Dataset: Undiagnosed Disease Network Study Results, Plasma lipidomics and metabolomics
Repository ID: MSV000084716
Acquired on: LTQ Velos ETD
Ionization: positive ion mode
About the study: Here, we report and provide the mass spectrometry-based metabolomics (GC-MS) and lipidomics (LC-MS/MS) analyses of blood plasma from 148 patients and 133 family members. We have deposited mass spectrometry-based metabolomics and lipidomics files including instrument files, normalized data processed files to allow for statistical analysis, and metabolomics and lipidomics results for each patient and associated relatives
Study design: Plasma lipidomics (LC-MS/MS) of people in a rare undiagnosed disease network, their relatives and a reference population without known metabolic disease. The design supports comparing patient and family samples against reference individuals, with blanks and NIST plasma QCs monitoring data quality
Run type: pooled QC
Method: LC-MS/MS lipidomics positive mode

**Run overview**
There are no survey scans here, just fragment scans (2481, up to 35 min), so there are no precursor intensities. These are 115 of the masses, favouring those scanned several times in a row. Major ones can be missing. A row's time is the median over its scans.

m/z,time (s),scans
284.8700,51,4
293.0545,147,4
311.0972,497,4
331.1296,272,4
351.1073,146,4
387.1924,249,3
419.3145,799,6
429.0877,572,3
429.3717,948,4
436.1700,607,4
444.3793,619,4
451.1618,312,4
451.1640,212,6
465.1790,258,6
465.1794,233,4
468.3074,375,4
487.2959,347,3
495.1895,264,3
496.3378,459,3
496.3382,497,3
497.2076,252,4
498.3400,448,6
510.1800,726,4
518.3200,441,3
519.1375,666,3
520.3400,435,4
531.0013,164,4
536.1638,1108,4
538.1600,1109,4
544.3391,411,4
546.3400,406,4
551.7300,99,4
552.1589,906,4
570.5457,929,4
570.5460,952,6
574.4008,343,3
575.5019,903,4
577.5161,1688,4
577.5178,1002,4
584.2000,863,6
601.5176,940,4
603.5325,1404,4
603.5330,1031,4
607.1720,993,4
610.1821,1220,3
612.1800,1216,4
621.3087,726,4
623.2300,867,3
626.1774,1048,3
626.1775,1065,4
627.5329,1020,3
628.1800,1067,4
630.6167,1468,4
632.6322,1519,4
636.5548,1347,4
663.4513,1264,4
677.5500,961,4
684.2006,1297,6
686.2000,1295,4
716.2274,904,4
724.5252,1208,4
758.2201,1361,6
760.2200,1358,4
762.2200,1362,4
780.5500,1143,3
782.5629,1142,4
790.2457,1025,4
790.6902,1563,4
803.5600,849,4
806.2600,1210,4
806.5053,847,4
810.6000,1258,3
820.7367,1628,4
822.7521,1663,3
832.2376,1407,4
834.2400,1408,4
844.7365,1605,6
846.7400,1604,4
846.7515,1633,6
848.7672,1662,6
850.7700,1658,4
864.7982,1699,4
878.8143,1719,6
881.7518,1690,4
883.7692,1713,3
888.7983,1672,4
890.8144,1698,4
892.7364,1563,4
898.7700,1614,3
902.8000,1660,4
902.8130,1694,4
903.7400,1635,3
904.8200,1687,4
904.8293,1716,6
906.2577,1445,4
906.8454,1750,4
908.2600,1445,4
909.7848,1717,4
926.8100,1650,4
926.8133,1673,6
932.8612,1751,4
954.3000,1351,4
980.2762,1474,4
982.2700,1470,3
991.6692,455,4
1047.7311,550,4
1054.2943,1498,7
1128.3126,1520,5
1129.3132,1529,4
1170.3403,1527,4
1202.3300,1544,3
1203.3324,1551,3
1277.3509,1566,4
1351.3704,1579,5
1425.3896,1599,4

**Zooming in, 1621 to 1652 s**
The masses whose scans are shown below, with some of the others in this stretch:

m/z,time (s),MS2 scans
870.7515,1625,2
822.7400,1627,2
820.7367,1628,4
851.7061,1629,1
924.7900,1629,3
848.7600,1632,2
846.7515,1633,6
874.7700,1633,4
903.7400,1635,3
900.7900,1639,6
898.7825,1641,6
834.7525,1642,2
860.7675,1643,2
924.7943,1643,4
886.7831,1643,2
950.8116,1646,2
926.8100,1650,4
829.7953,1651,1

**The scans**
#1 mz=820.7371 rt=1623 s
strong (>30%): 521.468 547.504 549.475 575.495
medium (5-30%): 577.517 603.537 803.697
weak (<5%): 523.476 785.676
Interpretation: Assigned ions: 603.537 C39H71O4+, 577.517 C37H69O4+. Ion formula probably C51H98NO6+.

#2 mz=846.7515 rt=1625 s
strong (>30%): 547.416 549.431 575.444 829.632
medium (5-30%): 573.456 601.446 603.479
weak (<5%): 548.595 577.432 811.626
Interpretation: Ion formula probably C53H100NO6+. This scan alone may not settle the call. Some main peaks are unassigned, so the spectrum may be mixed.

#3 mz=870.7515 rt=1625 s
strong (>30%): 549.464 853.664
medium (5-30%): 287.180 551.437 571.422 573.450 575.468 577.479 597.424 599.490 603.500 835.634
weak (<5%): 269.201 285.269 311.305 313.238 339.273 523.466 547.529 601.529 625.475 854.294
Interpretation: Fragment formulas: 603.500 C38H67O5+, 577.479 C36H65O5+, 575.468 C36H63O5+, 573.450 C36H61O5+. Ion formula probably C55H100NO6+. Some main peaks are unassigned, so the spectrum may be mixed.

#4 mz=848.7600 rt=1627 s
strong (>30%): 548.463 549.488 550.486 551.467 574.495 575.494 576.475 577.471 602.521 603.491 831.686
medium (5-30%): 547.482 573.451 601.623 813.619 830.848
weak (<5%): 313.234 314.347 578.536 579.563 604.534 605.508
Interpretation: Ion formula probably C53H100NO6+. What was isolated is the M+2 isotope of that ion.

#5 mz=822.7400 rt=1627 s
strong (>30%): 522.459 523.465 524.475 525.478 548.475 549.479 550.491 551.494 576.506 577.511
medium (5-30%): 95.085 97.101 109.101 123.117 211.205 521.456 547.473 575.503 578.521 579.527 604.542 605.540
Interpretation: Ion formula probably C51H98NO6+. What was isolated is the M+2 isotope of that ion.

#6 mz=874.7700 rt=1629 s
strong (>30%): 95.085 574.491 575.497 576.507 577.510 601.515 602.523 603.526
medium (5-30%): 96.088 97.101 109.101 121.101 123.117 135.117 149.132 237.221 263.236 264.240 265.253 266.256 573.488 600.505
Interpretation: Ion formula probably C55H102NO6+. What was isolated is the M+2 isotope of that ion.

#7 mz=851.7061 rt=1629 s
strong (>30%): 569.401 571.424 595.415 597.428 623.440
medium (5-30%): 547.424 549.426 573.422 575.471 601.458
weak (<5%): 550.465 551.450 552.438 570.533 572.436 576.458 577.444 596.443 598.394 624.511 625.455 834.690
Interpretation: The ion is C53H96NaO6+. This scan alone may not settle the call. Some main peaks are unassigned, so the spectrum may be mixed.

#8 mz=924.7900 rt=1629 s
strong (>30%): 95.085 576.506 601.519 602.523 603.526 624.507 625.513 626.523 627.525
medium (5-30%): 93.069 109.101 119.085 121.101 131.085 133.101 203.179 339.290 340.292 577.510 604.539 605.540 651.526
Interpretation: The ion is C59H104NO6+. What was isolated is the M+2 isotope of that ion.

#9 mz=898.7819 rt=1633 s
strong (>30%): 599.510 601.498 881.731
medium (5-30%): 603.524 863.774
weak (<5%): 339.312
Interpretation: The ion is C57H104NO6+. This scan alone may not settle the call. Some main peaks are unassigned, so the spectrum may be mixed.

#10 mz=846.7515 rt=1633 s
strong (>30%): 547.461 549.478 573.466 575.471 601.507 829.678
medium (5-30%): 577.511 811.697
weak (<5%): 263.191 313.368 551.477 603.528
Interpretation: Ion formula probably C53H100NO6+. This scan alone may not settle the call.

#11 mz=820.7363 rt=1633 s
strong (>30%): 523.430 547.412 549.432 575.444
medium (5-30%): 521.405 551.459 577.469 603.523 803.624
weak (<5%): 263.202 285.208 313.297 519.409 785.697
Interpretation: Ion formula probably C51H98NO6+. Some main peaks are unassigned, so the spectrum may be mixed.

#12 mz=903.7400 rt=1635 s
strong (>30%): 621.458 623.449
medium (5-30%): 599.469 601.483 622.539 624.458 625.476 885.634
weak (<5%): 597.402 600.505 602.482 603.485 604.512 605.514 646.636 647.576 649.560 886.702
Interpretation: The ion is C57H100NaO6+. This scan alone may not settle the call. Some main peaks are unassigned, so the spectrum may be mixed.

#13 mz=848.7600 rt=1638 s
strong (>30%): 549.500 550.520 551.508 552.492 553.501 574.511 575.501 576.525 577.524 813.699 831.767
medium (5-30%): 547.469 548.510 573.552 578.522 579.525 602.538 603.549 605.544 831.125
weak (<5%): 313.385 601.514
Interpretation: The ion is C53H100NO6+. What was isolated is the M+2 isotope of that ion.

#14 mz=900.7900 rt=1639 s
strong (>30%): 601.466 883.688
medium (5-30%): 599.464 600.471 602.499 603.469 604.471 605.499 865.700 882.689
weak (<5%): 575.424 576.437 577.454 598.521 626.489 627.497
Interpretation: Ion formula probably C57H104NO6+. What was isolated is the M+2 isotope of that ion.

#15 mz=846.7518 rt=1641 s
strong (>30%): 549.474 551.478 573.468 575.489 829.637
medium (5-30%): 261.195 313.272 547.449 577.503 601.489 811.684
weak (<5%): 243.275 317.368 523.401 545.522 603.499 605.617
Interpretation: Fragments: 603.499 C38H67O5+, 313.272 C19H37O3+. Ion formula probably C53H100NO6+. Some main peaks are unassigned, so the spectrum may be mixed.

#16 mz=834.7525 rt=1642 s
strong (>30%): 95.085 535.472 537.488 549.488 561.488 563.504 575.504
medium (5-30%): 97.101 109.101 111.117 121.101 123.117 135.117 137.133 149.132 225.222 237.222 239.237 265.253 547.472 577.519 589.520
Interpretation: Assigned product ions: 575.504 C37H67O4+, 561.488 C36H65O4+, 537.488 C34H65O4+, 535.472 C34H63O4+. [M+NH4]+ of TG 49:2, C52H96O6 (rule-based lipid annotation). Sum composition; the individual chains are not resolved.

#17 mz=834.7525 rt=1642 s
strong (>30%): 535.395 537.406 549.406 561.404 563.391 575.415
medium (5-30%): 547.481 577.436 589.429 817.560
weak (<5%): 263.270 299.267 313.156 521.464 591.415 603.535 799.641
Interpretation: The ion is C52H100NO6+. This scan alone may not settle the call. Some main peaks are unassigned, so the spectrum may be mixed.

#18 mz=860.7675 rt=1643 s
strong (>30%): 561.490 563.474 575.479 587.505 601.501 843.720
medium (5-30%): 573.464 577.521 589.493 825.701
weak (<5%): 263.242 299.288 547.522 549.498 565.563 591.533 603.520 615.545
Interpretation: Lipid: TG 51:3 (C54H98O6, [M+NH4]+).

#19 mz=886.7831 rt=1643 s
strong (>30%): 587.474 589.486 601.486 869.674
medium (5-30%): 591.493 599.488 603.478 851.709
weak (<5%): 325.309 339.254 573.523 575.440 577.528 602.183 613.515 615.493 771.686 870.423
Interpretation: Ion formula probably C56H104NO6+. Some main peaks are unassigned, so the spectrum may be mixed.

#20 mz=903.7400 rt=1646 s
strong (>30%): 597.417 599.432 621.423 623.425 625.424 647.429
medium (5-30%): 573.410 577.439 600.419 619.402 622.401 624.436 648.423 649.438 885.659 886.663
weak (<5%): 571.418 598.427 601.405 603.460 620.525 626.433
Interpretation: The ion is C57H100NaO6+. This scan alone may not settle the call.

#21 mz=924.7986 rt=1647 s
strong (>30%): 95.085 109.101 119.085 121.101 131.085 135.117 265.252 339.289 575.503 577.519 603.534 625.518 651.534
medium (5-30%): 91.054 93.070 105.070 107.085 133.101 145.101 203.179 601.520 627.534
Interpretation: Peaks explained: 625.518 C41H69O4+, 577.519 C37H69O4+. Level 3: TG 56:6 | C59H102O6 | [M+NH4]+.

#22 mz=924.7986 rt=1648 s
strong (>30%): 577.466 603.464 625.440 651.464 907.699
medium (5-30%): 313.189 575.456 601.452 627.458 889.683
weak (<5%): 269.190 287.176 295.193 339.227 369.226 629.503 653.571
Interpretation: Ion formula probably C59H106NO6+. This scan alone may not settle the call. Some main peaks are unassigned, so the spectrum may be mixed.

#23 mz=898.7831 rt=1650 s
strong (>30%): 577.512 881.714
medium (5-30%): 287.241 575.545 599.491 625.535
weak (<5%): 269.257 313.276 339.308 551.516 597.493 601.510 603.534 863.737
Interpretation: The ion is C57H104NO6+.

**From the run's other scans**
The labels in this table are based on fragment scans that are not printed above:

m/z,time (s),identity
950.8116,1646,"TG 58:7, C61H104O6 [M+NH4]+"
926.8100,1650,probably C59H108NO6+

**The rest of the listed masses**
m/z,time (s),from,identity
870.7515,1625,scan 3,tentatively C55H100NO6+ (the spectrum may be mixed)
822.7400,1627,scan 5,perhaps an isotope peak of C51H98NO6+
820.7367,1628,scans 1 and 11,tentatively C51H98NO6+
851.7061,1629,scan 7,probably C53H96NaO6+ (the spectrum may be mixed)
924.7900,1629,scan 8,perhaps an isotope peak of C59H104NO6+
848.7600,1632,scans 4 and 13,perhaps an isotope peak of C53H100NO6+
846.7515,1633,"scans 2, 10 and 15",tentatively C53H100NO6+ (the spectrum may be mixed)
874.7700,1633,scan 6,perhaps an isotope peak of C55H102NO6+
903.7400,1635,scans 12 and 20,probably C57H100NaO6+ (the spectrum may be mixed)
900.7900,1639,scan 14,perhaps an isotope peak of C57H104NO6+
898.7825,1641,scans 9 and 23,probably C57H104NO6+ (the spectrum may be mixed)
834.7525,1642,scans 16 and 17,"TG 49:2, C52H96O6 [M+NH4]+"
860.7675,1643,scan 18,"TG 51:3, C54H98O6 [M+NH4]+"
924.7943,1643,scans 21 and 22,"TG 56:6, C59H102O6 [M+NH4]+"
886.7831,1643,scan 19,tentatively C56H104NO6+ (the spectrum may be mixed)
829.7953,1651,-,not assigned